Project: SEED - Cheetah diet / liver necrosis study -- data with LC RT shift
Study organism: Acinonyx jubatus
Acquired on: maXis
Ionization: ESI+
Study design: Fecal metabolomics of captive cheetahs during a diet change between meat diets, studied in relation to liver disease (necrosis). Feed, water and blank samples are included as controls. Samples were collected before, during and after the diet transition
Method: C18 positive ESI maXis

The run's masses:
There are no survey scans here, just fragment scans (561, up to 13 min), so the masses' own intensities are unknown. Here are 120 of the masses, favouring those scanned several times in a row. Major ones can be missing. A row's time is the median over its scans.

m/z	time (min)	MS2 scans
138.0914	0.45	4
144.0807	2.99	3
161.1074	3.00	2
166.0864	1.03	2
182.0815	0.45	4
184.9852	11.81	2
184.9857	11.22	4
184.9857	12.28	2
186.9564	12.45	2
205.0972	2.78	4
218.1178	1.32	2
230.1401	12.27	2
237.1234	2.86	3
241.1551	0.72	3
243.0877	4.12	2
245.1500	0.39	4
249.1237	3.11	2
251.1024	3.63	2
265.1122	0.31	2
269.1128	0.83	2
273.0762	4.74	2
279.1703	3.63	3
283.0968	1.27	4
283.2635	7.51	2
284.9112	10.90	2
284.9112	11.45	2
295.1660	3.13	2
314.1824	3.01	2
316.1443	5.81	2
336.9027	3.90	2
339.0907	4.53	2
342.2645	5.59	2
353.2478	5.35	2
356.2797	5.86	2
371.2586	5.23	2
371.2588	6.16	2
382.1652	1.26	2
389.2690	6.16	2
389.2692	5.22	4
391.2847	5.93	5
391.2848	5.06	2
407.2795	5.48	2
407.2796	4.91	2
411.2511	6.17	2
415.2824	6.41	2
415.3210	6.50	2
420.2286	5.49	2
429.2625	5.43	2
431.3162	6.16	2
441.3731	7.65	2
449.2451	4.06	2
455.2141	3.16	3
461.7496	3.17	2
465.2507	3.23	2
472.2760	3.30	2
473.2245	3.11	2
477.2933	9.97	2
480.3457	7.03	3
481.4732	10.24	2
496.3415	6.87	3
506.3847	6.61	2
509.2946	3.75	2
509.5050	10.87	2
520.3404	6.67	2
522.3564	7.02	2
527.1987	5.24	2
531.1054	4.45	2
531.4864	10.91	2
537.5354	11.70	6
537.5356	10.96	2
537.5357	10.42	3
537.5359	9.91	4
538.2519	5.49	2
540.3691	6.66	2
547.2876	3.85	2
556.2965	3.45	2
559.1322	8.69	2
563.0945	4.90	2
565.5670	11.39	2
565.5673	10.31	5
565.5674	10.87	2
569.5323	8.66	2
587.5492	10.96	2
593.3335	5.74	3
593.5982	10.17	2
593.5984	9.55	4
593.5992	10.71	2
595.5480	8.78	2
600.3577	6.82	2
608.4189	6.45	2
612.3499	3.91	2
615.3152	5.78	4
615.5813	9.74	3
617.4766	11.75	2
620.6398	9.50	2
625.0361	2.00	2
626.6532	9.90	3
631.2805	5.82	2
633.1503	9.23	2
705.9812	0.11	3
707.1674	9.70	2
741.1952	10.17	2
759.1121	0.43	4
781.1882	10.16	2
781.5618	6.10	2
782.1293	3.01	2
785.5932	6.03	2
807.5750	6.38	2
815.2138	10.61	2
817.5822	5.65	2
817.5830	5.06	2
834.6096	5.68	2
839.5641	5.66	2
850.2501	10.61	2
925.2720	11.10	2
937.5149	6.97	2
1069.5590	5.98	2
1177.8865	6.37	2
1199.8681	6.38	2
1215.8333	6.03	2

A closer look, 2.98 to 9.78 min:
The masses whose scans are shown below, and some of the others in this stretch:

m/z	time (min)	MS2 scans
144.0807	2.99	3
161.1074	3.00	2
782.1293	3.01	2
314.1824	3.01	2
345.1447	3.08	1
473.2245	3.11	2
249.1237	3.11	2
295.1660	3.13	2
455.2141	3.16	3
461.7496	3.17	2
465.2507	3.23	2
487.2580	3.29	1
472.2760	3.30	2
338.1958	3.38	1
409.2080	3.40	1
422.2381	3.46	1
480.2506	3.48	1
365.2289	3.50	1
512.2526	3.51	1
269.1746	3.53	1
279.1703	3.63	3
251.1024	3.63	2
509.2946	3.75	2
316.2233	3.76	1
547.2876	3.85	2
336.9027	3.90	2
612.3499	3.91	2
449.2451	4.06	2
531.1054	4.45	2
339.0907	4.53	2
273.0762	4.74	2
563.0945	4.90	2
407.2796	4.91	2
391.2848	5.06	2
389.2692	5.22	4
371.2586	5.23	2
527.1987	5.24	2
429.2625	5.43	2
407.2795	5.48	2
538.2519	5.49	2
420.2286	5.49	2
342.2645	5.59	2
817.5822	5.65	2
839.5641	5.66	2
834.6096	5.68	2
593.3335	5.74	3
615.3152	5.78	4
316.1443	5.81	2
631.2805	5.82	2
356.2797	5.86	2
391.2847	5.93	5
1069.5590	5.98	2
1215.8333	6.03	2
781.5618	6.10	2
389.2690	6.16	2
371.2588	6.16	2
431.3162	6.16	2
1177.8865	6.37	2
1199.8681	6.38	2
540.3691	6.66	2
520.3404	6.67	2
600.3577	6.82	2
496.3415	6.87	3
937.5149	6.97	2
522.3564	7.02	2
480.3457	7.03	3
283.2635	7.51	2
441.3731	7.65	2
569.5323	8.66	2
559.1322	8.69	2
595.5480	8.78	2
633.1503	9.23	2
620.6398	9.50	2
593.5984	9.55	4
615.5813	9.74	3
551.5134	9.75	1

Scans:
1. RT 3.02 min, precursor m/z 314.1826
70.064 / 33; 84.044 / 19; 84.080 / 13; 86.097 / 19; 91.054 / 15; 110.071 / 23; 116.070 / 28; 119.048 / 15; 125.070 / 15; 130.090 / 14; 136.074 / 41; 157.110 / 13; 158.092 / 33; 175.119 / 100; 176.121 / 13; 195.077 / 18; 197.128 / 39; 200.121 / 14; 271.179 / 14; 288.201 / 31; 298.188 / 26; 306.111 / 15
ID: Ion formula probably C13H24N5O4+. The call may need more than this one scan. Confidence 0.57.
Fragment ions:
- m/z 197.128 C10H17N2O2+
- m/z 195.077 C9H11N2O3+
- m/z 175.119 C6H15N4O2+
- m/z 158.092 C6H12N3O2+
- m/z 136.074 C6H8N4+•
- m/z 119.048 C6H5N3+•
- m/z 116.070 C5H10NO2+
- m/z 110.071 C5H8N3+
- m/z 91.054 C7H7+
- m/z 86.097 C5H12N+
- m/z 84.080 C5H10N+
- m/z 84.044 C4H6NO+
- m/z 70.064 C4H8N+

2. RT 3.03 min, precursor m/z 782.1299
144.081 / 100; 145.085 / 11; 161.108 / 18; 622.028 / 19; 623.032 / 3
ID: Fragments with one fitting formula: 161.108 C10H13N2+, 144.081 C10H10N+.

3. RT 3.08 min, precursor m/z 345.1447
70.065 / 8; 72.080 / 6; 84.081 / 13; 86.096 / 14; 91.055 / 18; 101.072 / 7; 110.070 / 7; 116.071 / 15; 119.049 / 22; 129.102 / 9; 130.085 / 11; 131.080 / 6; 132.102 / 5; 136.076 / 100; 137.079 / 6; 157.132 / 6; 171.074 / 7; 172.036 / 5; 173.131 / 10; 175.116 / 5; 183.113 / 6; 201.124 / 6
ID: Likely Tyr-Tyr, NC(Cc1ccc(O)cc1)C(=O)NC(Cc1ccc(O)cc1)C(=O)O or a close isomer (C18H20N2O5, [M+H]+). Confidence 0.84. Likely class: Carboxylic acids and derivatives.
Fragment ions:
- m/z 183.113 C9H15N2O2+
- m/z 136.076 C8H10NO+
- m/z 132.102 C6H14NO2+
- m/z 129.102 C6H13N2O+
- m/z 119.049 C8H7O+
- m/z 116.071 C5H10NO2+
- m/z 101.072 C4H9N2O+
- m/z 91.055 C7H7+
- m/z 86.096 C5H12N+
- m/z 84.081 C5H10N+
- m/z 72.080 C4H10N+
- m/z 70.065 C4H8N+
Chance of each structure for C18H20N2O5 [M+H]+:
- Tyr-Tyr, NC(Cc1ccc(O)cc1)C(=O)NC(Cc1ccc(O)cc1)C(=O)O 0.40
- NC(Cc1ccc(O)cc1)C(=O)OC(=O)C(N)Cc1ccc(O)cc1 0.12
- NC(Cc1ccc(OC(=O)C(N)Cc2ccc(O)cc2)cc1)C(=O)O 0.04
- none of these 0.44

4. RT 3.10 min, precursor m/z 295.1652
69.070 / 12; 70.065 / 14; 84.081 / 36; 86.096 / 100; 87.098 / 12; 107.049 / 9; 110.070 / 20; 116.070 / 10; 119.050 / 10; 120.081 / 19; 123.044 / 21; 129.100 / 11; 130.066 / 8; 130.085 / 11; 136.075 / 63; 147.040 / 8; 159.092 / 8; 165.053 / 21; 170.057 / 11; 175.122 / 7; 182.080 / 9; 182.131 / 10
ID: Tentatively H-Leu-Tyr-OH, CC(C)CC(N)C(=O)NC(Cc1ccc(O)cc1)C(=O)O or a related isomer (C15H22N2O4, [M+H]+). Confidence 0.53. Likely class: Carboxylic acids and derivatives.
Fragment ions:
- m/z 182.080 C9H12NO3+
- m/z 170.057 C8H10O4+•
- m/z 159.092 C10H11N2+
- m/z 147.040 C4H7N2O4+
- m/z 136.075 C8H10NO+
- m/z 123.044 C7H7O2+
- m/z 120.081 C8H10N+
- m/z 119.050 C8H7O+
- m/z 116.070 C5H10NO2+
- m/z 107.049 C7H7O+
- m/z 86.096 C5H12N+
- m/z 84.081 C5H10N+
- m/z 70.065 C4H8N+
- m/z 69.070 C5H9+

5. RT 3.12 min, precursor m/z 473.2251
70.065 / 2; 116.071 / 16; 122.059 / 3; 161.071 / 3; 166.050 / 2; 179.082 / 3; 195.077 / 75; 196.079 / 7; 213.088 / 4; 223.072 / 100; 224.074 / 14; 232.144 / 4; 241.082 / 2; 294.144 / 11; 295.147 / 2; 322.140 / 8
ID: Ion formula probably C20H33N4O9+. Another ion of the same compound would help confirm this. Confidence 0.51.
Fragment ions:
- m/z 322.140 C15H20N3O5+
- m/z 294.144 C14H20N3O4+
- m/z 223.072 C10H11N2O4+
- m/z 195.077 C9H11N2O3+
- m/z 116.071 C5H10NO2+

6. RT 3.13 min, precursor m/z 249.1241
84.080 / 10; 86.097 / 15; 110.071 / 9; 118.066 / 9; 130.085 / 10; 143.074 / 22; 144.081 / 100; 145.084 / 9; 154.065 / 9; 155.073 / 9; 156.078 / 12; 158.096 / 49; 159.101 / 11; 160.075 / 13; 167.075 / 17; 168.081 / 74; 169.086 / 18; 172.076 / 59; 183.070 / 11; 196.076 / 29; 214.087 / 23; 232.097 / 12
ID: C13H17N2O3+; most likely C13H16N2O3 as [M+H]+. No structure assigned. Confidence 0.81.
Fragment ions:
- m/z 232.097 C13H14NO3+ loss of NH3
- m/z 214.087 C13H12NO2+ loss of H2O + NH3
- m/z 196.076 C13H10NO+ loss of 2 H2O + NH3
- m/z 172.076 C11H10NO+ loss of C2H7NO2
- m/z 168.081 C12H10N+
- m/z 160.075 C10H10NO+ loss of C3H7NO2
- m/z 158.096 C11H12N+ loss of C2H5NO3
- m/z 154.065 C11H8N+
- m/z 144.081 C10H10N+
- m/z 118.066 C8H8N+
- m/z 86.097 C5H12N+
- m/z 84.080 C5H10N+
Chance of each structure for C13H16N2O3 [M+H]+:
- 2-amino-3-[2-(2-hydroxyethyl)-1H-indol-3-yl]propanoic acid, NC(Cc1c(CCO)[nH]c2ccccc12)C(=O)O 0.26
- NC(CC12COCC1Nc1ccccc12)C(=O)O 0.06
- NC(CC12CCOC1Nc1ccccc12)C(=O)O 0.04
- NC(CC12OCCC1Nc1ccccc12)C(=O)O 0.04
- none of these 0.60

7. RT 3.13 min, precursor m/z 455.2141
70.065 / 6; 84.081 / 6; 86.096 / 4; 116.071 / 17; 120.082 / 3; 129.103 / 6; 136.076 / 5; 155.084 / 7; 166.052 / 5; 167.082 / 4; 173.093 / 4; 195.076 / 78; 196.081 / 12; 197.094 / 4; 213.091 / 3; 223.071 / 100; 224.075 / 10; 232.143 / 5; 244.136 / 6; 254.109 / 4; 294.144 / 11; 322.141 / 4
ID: Ion formula probably C20H31N4O8+. The call may need more than this one scan. Confidence 0.61.
Fragment ions:
- m/z 294.144 C14H20N3O4+
- m/z 223.071 C10H11N2O4+
- m/z 195.076 C9H11N2O3+
- m/z 167.082 C8H11N2O2+
- m/z 136.076 C8H10NO+
- m/z 129.103 C6H13N2O+
- m/z 116.071 C5H10NO2+
- m/z 86.096 C5H12N+
- m/z 84.081 C5H10N+
- m/z 70.065 C4H8N+

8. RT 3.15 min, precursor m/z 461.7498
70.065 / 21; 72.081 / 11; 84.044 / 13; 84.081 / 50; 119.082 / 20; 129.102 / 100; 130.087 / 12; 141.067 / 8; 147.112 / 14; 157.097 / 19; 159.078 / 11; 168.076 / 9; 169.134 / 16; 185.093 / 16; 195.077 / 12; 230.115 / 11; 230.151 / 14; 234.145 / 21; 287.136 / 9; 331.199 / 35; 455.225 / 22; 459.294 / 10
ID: Fragments with one fitting formula: 169.134 C9H17N2O+, 157.097 C7H13N2O2+, 147.112 C6H15N2O2+, 130.087 C6H12NO2+, 129.102 C6H13N2O+, 119.082 C4H11N2O2+, 84.081 C5H10N+, 84.044 C4H6NO+, 72.081 C4H10N+, 70.065 C4H8N+. Often a marker: 84.081 (lysine or pipecolate immonium), 70.065 (proline immonium); isomers are possible.

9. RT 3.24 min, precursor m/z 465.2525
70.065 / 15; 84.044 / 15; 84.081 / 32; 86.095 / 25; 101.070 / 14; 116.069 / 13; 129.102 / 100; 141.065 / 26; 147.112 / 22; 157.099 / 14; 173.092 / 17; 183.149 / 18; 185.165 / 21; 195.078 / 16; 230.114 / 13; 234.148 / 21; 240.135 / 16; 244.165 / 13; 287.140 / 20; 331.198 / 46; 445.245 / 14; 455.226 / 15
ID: Losses from the precursor: HF to 445.245. Fragments with one fitting formula: 173.092 C7H13N2O3+, 129.102 C6H13N2O+, 84.081 C5H10N+, 84.044 C4H6NO+, 70.065 C4H8N+. Often a marker: 84.081 (lysine or pipecolate immonium), 84.044 (glutamate or glutamine fragment), 70.065 (proline immonium); isomers are possible.

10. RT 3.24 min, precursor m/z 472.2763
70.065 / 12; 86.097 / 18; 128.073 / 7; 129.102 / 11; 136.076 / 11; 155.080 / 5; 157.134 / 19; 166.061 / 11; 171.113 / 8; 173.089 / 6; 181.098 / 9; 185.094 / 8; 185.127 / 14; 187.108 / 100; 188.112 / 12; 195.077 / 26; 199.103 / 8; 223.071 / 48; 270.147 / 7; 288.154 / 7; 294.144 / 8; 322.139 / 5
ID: C21H38N5O7+; most likely C21H37N5O7 as [M+H]+. No structure assigned. Confidence 0.88. Likely class: Polypeptides. This scan alone may not settle the call.
Fragment ions:
- m/z 294.144 C14H20N3O4+
- m/z 288.154 C12H22N3O5+
- m/z 223.071 C10H11N2O4+
- m/z 199.103 C4H15N4O5+
- m/z 195.077 C9H11N2O3+
- m/z 187.108 C8H15N2O3+
- m/z 181.098 C9H13N2O2+
- m/z 171.113 C8H15N2O2+
- m/z 166.061 C7H8N3O2+
- m/z 157.134 C8H17N2O+
- m/z 136.076 C8H10NO+
- m/z 129.102 C6H13N2O+
- m/z 86.097 C5H12N+
- m/z 70.065 C4H8N+

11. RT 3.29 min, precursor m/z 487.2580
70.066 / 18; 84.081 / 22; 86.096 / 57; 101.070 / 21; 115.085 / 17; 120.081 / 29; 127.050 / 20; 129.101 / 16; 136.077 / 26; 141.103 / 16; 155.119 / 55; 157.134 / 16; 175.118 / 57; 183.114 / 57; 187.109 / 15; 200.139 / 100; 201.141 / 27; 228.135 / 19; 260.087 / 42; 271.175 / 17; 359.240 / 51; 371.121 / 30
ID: Fragments with one fitting formula: 127.050 C5H7N2O2+, 120.081 C8H10N+, 86.096 C5H12N+, 84.081 C5H10N+, 70.066 C4H8N+. Often a marker: 120.081 (phenylalanine immonium), 86.096 (leucine or isoleucine immonium), 84.081 (lysine or pipecolate immonium); isomers are possible.

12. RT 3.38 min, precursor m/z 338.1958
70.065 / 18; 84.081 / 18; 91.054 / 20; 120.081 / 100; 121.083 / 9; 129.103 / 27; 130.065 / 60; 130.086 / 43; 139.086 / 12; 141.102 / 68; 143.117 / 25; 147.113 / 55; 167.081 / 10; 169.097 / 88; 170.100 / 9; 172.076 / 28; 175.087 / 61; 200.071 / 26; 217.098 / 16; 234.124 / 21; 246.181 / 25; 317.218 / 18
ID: Fragments with one fitting formula: 147.113 C6H15N2O2+, 141.102 C7H13N2O+, 139.086 C7H11N2O+, 130.086 C6H12NO2+, 130.065 C9H8N+, 129.103 C6H13N2O+, 120.081 C8H10N+, 91.054 C7H7+, 84.081 C5H10N+, 70.065 C4H8N+. Often a marker: 130.065 (indole methylene), 120.081 (phenylalanine immonium), 91.054 (benzyl or tropylium); isomers are possible.

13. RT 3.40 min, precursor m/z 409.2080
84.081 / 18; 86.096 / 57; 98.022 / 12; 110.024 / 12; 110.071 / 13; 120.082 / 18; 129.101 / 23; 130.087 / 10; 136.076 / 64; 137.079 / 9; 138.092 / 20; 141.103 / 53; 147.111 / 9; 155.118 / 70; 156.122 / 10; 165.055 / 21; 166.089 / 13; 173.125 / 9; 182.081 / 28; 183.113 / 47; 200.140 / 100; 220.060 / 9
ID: Tentatively Asn-Leu-Tyr, CC(C)CC(NC(=O)C(N)CC(N)=O)C(=O)NC(Cc1ccc(O)cc1)C(=O)O or a related isomer (C19H28N4O6, [M+H]+). Confidence 0.52. Likely class: Polypeptides.
Fragment ions:
- m/z 220.060 C11H10NO4+
- m/z 200.140 C9H18N3O2+
- m/z 183.113 C9H15N2O2+
- m/z 182.081 C9H12NO3+
- m/z 165.055 C9H9O3+
- m/z 155.118 C8H15N2O+
- m/z 141.103 C7H13N2O+
- m/z 138.092 C8H12NO+
- m/z 136.076 C8H10NO+
- m/z 130.087 C6H12NO2+
- m/z 129.101 C6H13N2O+
- m/z 110.071 C5H8N3+
- m/z 110.024 C5H4NO2+
- m/z 86.096 C5H12N+
- m/z 84.081 C5H10N+
Chance of each structure for C19H28N4O6 [M+H]+:
- Asn-Leu-Tyr, CC(C)CC(NC(=O)C(N)CC(N)=O)C(=O)NC(Cc1ccc(O)cc1)C(=O)O 0.42
- Asn-Ile-Tyr, CCC(C)C(NC(=O)C(N)CC(N)=O)C(=O)NC(Cc1ccc(O)cc1)C(=O)O 0.10
- none of these 0.48

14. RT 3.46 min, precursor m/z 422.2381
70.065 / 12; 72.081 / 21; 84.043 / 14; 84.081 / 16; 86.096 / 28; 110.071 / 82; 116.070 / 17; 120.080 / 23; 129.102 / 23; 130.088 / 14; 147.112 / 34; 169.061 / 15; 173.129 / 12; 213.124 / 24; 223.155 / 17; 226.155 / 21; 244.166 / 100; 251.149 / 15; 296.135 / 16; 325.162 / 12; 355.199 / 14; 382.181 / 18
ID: Fragments with one fitting formula: 169.061 C7H9N2O3+, 129.102 C6H13N2O+, 120.080 C8H10N+, 116.070 C5H10NO2+, 110.071 C5H8N3+, 86.096 C5H12N+, 84.081 C5H10N+, 72.081 C4H10N+, 70.065 C4H8N+. Often a marker: 120.080 (phenylalanine immonium), 110.071 (histidine immonium), 86.096 (leucine or isoleucine immonium); isomers are possible.

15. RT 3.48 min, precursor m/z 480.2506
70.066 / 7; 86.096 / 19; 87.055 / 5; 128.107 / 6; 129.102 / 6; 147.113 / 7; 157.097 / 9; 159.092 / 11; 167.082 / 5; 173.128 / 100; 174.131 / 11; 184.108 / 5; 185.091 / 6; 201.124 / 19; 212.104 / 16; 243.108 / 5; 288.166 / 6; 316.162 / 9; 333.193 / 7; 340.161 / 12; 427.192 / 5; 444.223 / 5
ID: Fragments with one fitting formula: 173.128 C8H17N2O2+, 167.082 C8H11N2O2+, 159.092 C10H11N2+, 157.097 C7H13N2O2+, 147.113 C6H15N2O2+, 128.107 C7H14NO+, 87.055 C3H7N2O+, 86.096 C5H12N+. Often a marker: 86.096 (leucine or isoleucine immonium); isomers are possible. Formula candidates: C22H39N3NaO5S+ 0.09.

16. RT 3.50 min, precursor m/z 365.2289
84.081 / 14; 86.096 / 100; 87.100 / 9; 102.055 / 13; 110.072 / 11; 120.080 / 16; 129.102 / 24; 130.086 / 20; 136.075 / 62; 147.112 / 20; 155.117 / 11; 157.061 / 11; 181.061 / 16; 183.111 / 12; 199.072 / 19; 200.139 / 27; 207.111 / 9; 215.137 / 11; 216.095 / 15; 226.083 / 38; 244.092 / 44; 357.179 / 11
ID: Fragments with one fitting formula: 157.061 C6H9N2O3+, 130.086 C6H12NO2+, 129.102 C6H13N2O+, 120.080 C8H10N+, 102.055 C4H8NO2+, 86.096 C5H12N+. Often a marker: 120.080 (phenylalanine immonium), 86.096 (leucine or isoleucine immonium); isomers are possible.

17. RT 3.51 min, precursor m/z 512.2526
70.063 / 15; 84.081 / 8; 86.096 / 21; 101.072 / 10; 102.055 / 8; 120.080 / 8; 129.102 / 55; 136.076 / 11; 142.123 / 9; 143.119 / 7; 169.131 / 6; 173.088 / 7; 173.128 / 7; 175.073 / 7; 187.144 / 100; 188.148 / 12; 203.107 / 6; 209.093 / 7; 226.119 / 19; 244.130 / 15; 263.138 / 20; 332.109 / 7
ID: Ion formula probably C23H36N5O8+. The selected precursor is its M+2 isotope peak. Confidence 0.55.

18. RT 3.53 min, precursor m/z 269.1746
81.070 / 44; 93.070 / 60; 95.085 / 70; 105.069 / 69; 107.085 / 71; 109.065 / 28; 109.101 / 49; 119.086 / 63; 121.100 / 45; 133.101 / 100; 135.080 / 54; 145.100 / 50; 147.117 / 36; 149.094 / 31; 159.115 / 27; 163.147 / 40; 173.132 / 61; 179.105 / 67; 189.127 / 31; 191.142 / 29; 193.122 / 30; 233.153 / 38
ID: Losses from the precursor: 2 H2O to 233.153. Fragments with one fitting formula: 147.117 C11H15+, 133.101 C10H13+, 109.101 C8H13+, 109.065 C7H9O+, 107.085 C8H11+, 93.070 C7H9+, 81.070 C6H9+.

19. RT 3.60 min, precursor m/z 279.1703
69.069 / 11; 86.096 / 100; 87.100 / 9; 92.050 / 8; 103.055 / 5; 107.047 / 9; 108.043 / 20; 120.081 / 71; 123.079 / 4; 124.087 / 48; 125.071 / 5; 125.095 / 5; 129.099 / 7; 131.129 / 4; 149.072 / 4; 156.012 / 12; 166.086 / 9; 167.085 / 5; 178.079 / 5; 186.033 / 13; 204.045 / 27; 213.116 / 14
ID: Tentatively H-Ile-Phe, CCC(C)C(N)C(=O)NC(Cc1ccccc1)C(=O)O or a related isomer (C15H22N2O3, [M+H]+). Confidence 0.56.
Fragment ions:
- m/z 213.116 C14H15NO+•
- m/z 167.085 C13H11+
- m/z 166.086 C9H12NO2+
- m/z 125.071 C6H9N2O+
- m/z 120.081 C8H10N+
- m/z 103.055 C8H7+
- m/z 92.050 C6H6N+
- m/z 86.096 C5H12N+
- m/z 69.069 C5H9+
Chance of each structure for C15H22N2O3 [M+H]+:
- H-Ile-Phe, CCC(C)C(N)C(=O)NC(Cc1ccccc1)C(=O)O 0.26
- H-Leu-Phe-OH, CC(C)CC(N)C(=O)NC(Cc1ccccc1)C(=O)O 0.07
- none of these 0.67

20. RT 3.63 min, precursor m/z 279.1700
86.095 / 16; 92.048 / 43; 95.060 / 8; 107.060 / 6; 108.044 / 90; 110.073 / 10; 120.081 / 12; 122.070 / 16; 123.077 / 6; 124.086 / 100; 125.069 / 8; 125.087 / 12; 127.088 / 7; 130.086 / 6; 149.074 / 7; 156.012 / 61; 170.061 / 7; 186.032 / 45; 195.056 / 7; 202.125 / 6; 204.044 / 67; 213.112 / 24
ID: Ion formula probably C15H23N2O3+. Some main peaks are unassigned, so the spectrum may be mixed.

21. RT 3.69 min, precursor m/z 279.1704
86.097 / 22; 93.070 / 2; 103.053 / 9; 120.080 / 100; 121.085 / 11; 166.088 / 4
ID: Tentatively H-Phe-Leu-OH, CC(C)CC(NC(=O)C(N)Cc1ccccc1)C(=O)O or a related isomer (C15H22N2O3, [M+H]+). Confidence 0.55. Likely class: Carboxylic acids and derivatives.
Fragment ions:
- m/z 120.080 C8H10N+
- m/z 103.053 C8H7+
- m/z 86.097 C5H12N+

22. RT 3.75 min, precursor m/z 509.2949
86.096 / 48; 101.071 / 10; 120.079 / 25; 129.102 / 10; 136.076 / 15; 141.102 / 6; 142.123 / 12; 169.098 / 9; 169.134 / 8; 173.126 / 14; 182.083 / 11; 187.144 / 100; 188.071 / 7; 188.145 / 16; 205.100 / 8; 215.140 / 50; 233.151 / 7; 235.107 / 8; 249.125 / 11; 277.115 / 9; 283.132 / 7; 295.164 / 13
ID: C25H41N4O7+; most likely C25H40N4O7 as [M+H]+. No structure assigned. Confidence 0.86.
Fragment ions:
- m/z 295.164 C15H23N2O4+
- m/z 277.115 C9H17N4O6+
- m/z 235.107 C12H15N2O3+
- m/z 215.140 C10H19N2O3+
- m/z 188.071 C11H10NO2+
- m/z 187.144 C9H19N2O2+
- m/z 169.134 C9H17N2O+
- m/z 169.098 C8H13N2O2+
- m/z 142.123 C8H16NO+
- m/z 141.102 C7H13N2O+
- m/z 136.076 C8H10NO+
- m/z 129.102 C6H13N2O+
- m/z 101.071 C4H9N2O+
- m/z 86.096 C5H12N+

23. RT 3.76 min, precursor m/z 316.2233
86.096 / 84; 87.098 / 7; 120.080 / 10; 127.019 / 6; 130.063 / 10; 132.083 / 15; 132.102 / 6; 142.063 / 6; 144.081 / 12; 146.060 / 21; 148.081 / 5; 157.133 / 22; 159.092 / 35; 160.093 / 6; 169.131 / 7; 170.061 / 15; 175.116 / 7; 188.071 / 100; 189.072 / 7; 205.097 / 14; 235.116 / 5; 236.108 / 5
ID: Ion formula probably C15H30N3O4+. This scan alone may not settle the call. Confidence 0.69.
Fragment ions:
- m/z 170.061 C11H8NO+
- m/z 159.092 C10H11N2+
- m/z 157.133 C8H17N2O+
- m/z 146.060 C9H8NO+
- m/z 144.081 C10H10N+
- m/z 132.102 C6H14NO2+
- m/z 120.080 C8H10N+
- m/z 86.096 C5H12N+

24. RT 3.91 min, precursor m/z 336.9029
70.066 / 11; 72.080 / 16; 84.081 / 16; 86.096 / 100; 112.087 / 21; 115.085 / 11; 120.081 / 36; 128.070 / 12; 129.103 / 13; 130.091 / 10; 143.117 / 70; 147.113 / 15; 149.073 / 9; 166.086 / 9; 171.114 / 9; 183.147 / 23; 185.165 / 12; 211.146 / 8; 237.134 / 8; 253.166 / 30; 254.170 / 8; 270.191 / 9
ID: Fragments with one fitting formula: 128.070 C6H10NO2+, 112.087 C5H10N3+, 86.096 C5H12N+, 84.081 C5H10N+, 72.080 C4H10N+, 70.066 C4H8N+. Often a marker: 86.096 (leucine or isoleucine immonium), 84.081 (lysine or pipecolate immonium); isomers are possible.

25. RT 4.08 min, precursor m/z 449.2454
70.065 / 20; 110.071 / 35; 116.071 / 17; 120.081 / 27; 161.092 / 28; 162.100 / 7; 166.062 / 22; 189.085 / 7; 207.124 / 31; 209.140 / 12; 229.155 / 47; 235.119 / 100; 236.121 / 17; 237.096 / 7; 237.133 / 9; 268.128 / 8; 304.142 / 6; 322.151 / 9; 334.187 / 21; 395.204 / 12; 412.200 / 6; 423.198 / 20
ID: Likely magnesium adduct ion: MgC17H37N4O8+. Confidence 0.81.

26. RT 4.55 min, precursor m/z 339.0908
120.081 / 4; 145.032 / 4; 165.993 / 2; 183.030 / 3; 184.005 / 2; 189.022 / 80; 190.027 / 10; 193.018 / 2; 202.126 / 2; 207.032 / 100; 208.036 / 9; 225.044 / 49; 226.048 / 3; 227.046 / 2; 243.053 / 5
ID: Likely siloxane background ion. Confidence 0.95.

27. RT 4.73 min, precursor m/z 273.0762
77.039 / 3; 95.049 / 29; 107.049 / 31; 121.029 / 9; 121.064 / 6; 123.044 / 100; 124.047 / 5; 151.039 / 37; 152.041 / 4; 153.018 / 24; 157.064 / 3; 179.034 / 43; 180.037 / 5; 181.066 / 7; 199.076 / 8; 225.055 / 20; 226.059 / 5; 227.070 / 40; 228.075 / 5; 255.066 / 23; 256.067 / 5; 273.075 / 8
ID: Tentatively BIDD:ER0071, O=C1c2c(O)cc(O)cc2OCC1c1ccc(O)cc1 (C15H12O5, [M+H]+). Confidence 0.51.
Fragment ions:
- m/z 273.075 precursor
- m/z 255.066 C15H11O4+ loss of H2O
- m/z 227.070 C14H11O3+ loss of CH2O2
- m/z 225.055 C14H9O3+ loss of CH4O2
- m/z 199.076 C13H11O2+ loss of C2H2O3
- m/z 179.034 C9H7O4+ loss of C6H6O
- m/z 153.018 C7H5O4+
- m/z 151.039 C8H7O3+
- m/z 123.044 C7H7O2+
- m/z 121.064 C8H9O+
- m/z 121.029 C7H5O2+
- m/z 107.049 C7H7O+
- m/z 95.049 C6H7O+
Chance of each structure for C15H12O5 [M+H]+:
- BIDD:ER0071, O=C1c2c(O)cc(O)cc2OCC1c1ccc(O)cc1 0.51
- 6-Hydroxydihydrodaidzein, O=C1c2cc(O)c(O)cc2OCC1c1ccc(O)cc1 0.18
- 8-Hydroxydihydrodaidzein, O=C1c2ccc(O)c(O)c2OCC1c1ccc(O)cc1 0.05
- 7,8-dihydroxy-3-(4-hydroxyphenyl)-3,4-dihydrochromen-2-one, O=C1Oc2c(ccc(O)c2O)CC1c1ccc(O)cc1 0.04
- none of these 0.22

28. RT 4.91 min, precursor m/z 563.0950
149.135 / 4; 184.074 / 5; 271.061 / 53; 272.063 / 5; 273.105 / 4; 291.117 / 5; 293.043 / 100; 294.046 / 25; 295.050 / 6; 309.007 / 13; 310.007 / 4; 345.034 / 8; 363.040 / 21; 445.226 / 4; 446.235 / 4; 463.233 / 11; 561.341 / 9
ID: The ion is C30H20NaO10+. This scan alone may not settle the call. Confidence 0.97.
Fragment ions:
- m/z 293.043 C15H10NaO5+
- m/z 291.117 C23H15+
- m/z 271.061 C15H11O5+

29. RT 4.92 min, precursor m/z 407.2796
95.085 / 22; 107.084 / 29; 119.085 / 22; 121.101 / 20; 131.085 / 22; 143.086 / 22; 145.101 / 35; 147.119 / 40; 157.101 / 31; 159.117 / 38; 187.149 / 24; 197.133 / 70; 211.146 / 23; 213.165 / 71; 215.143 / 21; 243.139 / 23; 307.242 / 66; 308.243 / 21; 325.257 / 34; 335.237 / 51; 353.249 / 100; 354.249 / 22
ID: [M+H]+ of C24H38O5, probably 3-alpha-7-beta-12-keto, CC(CCC(=O)O)C1CCC2C3C(O)CC4CC(O)CCC4(C)C3CC(=O)C12C. Confidence 0.77. Likely class: Steroids and steroid derivatives.
Fragment ions:
- m/z 335.237 C24H31O+
- m/z 307.242 C23H31+
- m/z 215.143 C15H19O+
- m/z 213.165 C16H21+
- m/z 197.133 C15H17+
- m/z 159.117 C12H15+
- m/z 157.101 C12H13+
- m/z 145.101 C11H13+
- m/z 143.086 C11H11+
- m/z 131.085 C10H11+
- m/z 121.101 C9H13+
- m/z 119.085 C9H11+
- m/z 95.085 C7H11+
Chance of each structure for C24H38O5 [M+H]+:
- 3-alpha-7-beta-12-keto, CC(CCC(=O)O)C1CCC2C3C(O)CC4CC(O)CCC4(C)C3CC(=O)C12C 0.77
- CC(CCC(=O)O)C1CC(=O)C2C3CCC4CC(O)CCC4(C)C3CC(O)C12C 0.03
- none of these 0.20

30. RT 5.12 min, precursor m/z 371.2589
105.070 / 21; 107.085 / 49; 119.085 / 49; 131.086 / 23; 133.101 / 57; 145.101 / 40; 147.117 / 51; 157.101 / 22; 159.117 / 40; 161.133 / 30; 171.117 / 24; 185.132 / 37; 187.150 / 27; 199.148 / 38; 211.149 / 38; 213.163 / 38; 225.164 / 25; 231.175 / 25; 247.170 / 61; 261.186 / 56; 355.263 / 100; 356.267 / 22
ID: The ion is C24H35O3+. Confidence 1.00. Likely class: Steroids and steroid derivatives.
Fragment ions:
- m/z 261.186 C17H25O2+
- m/z 247.170 C16H23O2+
- m/z 231.175 C16H23O+
- m/z 225.164 C17H21+
- m/z 213.163 C16H21+
- m/z 211.149 C16H19+
- m/z 199.148 C15H19+
- m/z 185.132 C14H17+
- m/z 171.117 C13H15+
- m/z 161.133 C12H17+
- m/z 159.117 C12H15+
- m/z 157.101 C12H13+
- m/z 147.117 C11H15+
- m/z 145.101 C11H13+
- m/z 133.101 C10H13+
- m/z 131.086 C10H11+
- m/z 119.085 C9H11+
- m/z 107.085 C8H11+
- m/z 105.070 C8H9+

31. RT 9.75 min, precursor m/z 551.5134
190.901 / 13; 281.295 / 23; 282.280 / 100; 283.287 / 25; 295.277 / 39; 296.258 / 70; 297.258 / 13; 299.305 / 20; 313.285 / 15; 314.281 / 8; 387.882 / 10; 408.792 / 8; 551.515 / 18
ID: Ion formula probably C34H67N2O3+. Confidence 0.84.
Fragment ions:
- m/z 551.515 precursor
- m/z 313.285 C18H37N2O2+
- m/z 299.305 C18H39N2O+
- m/z 296.258 C18H34NO2+
- m/z 282.280 C18H36NO+
- m/z 281.295 C18H37N2+

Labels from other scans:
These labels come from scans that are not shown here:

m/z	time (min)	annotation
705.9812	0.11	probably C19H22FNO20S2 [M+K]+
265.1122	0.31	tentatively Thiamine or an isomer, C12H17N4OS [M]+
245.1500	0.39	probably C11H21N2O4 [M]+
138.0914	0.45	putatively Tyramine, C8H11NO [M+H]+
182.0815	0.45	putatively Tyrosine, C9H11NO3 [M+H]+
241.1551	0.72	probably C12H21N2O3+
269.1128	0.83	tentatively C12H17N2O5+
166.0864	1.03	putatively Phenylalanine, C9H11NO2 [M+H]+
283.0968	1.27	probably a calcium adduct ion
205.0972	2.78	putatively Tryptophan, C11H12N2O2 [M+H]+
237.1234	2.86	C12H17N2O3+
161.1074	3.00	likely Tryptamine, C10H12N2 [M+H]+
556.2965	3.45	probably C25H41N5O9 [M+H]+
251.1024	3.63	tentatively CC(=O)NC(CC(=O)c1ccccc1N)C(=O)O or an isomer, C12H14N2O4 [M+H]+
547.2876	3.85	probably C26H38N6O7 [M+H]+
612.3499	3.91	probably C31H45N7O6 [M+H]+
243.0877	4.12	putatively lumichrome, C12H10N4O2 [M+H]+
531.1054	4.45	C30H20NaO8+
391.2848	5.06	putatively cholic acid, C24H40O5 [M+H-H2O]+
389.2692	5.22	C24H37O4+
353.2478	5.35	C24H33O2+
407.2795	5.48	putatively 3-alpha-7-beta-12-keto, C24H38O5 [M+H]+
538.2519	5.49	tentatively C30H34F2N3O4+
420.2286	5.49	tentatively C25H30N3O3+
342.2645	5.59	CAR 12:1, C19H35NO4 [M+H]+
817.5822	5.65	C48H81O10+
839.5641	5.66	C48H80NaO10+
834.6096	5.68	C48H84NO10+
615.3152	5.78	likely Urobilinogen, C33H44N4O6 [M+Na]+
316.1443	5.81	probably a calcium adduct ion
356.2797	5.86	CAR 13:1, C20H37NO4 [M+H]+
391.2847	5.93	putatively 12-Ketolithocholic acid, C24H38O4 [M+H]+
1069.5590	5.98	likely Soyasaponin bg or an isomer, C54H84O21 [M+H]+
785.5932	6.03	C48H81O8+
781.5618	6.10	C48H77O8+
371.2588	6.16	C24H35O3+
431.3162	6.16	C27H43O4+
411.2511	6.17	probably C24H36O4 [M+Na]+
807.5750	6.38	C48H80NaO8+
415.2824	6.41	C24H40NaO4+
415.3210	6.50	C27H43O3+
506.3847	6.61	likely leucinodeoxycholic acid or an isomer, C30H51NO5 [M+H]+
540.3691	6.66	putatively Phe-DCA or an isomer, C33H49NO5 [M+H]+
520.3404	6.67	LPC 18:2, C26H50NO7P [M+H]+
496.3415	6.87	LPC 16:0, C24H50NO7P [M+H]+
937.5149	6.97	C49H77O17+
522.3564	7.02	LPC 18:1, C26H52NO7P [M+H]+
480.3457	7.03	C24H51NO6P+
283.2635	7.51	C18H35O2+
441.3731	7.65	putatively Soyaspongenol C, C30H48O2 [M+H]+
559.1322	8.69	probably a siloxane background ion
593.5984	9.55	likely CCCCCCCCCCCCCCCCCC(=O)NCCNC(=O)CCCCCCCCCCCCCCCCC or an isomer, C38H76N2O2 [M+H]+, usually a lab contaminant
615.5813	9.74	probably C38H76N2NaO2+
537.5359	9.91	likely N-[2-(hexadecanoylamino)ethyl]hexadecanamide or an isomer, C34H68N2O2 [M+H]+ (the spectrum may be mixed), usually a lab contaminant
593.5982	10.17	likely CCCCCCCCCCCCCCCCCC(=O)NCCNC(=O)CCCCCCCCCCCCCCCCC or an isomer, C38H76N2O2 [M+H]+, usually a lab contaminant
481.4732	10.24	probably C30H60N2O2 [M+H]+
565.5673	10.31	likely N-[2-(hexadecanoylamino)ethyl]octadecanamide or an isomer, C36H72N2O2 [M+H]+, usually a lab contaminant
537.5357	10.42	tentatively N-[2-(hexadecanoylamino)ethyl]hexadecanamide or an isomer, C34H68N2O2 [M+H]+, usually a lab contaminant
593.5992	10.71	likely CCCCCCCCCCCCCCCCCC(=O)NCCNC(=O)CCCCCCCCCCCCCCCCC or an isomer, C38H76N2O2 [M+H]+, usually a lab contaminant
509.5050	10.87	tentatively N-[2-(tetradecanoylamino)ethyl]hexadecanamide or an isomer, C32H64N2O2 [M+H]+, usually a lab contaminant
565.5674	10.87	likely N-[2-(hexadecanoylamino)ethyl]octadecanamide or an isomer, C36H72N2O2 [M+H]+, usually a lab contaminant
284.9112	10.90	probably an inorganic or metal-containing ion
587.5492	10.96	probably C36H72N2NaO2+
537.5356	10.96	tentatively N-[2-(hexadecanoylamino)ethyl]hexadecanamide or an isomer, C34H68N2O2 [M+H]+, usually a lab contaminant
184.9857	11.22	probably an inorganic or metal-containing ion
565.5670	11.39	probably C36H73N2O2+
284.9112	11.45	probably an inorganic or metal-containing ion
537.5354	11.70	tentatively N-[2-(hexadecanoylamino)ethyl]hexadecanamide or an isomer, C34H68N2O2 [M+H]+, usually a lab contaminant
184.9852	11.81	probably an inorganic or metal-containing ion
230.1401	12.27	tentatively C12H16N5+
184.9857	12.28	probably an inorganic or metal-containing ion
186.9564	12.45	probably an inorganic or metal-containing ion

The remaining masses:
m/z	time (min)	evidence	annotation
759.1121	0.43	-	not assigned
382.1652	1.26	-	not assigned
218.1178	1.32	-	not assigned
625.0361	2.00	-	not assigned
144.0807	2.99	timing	probably [M+H-NH3]+ of the molecule that gives 161.1074 (likely Tryptamine)
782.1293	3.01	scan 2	not assigned
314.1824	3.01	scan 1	tentatively C13H24N5O4+
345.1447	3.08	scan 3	likely Tyr-Tyr or an isomer, C18H20N2O5 [M+H]+
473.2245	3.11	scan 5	tentatively C20H33N4O9+
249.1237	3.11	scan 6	probably C13H16N2O3 [M+H]+
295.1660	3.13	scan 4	tentatively H-Leu-Tyr-OH or an isomer, C15H22N2O4 [M+H]+
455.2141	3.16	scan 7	tentatively C20H31N4O8+
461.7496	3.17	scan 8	not assigned
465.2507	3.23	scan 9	not assigned
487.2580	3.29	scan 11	not assigned
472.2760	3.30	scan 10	probably C21H37N5O7 [M+H]+
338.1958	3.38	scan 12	not assigned
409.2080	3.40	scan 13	tentatively Asn-Leu-Tyr or an isomer, C19H28N4O6 [M+H]+
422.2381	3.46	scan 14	not assigned
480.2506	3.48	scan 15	not assigned
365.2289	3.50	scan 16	not assigned
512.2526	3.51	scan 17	perhaps an isotope peak of C23H36N5O8+
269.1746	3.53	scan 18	not assigned
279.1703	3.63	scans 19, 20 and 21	tentatively H-Ile-Phe or an isomer, C15H22N2O3 [M+H]+
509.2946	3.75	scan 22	probably C25H40N4O7 [M+H]+
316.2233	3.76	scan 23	tentatively C15H30N3O4+
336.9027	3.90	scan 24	not assigned
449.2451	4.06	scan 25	probably a magnesium adduct ion
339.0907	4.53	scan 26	probably a siloxane background ion
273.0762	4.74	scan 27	tentatively BIDD:ER0071, C15H12O5 [M+H]+
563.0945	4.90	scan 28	probably C30H20NaO10+
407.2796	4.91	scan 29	likely 3-alpha-7-beta-12-keto, C24H38O5 [M+H]+
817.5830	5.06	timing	probably [2M+H]+ of the molecule that gives 391.2848 (putatively cholic acid)
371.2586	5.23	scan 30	C24H35O3+
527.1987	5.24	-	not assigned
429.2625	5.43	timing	probably [M+Na]+ of the molecule that gives 407.2795 (putatively 3-alpha-7-beta-12-keto)
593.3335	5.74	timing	probably [M+H]+ of the molecule that gives 615.3152 (likely Urobilinogen)
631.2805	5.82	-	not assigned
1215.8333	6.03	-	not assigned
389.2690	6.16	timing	probably [M+H]+ of the molecule that gives 411.2511 (C24H36O4)
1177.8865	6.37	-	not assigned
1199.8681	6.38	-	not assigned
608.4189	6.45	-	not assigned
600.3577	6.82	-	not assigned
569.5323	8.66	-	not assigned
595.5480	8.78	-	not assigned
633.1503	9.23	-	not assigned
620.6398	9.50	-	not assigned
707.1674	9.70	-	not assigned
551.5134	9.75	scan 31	tentatively C34H67N2O3+
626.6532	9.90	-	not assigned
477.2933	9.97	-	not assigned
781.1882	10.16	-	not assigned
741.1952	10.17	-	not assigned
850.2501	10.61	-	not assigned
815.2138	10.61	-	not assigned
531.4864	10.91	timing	probably [M+Na]+ of the molecule that gives 509.5050 (C32H64N2O2), usually a lab contaminant
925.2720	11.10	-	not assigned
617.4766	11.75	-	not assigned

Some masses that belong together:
- At 3.00 min, 2 masses probably come from one molecule, likely Tryptamine (C10H12N2): 161.1074 [M+H]+ and 144.0807 [M+H-NH3]+.
- At 5.06 min, 2 masses probably come from one molecule, putatively cholic acid (C24H40O5): 391.2848 [M+H-H2O]+ and 817.5830 [2M+H]+.
- At 5.48 min, 2 masses probably come from one molecule, putatively 3-alpha-7-beta-12-keto (C24H38O5): 407.2795 [M+H]+ and 429.2625 [M+Na]+.
- At 5.78 min, 2 masses probably come from one molecule, likely Urobilinogen (C33H44N4O6): 615.3152 [M+Na]+ and 593.3335 [M+H]+.
- At 6.17 min, 2 masses probably come from one molecule, C24H36O4: 411.2511 [M+Na]+ and 389.2690 [M+H]+.
- At 10.87 min, 2 masses probably come from one molecule, tentatively N-[2-(tetradecanoylamino)ethyl]hexadecanamide or an isomer (C32H64N2O2), usually a lab contaminant: 509.5050 [M+H]+ and 531.4864 [M+Na]+.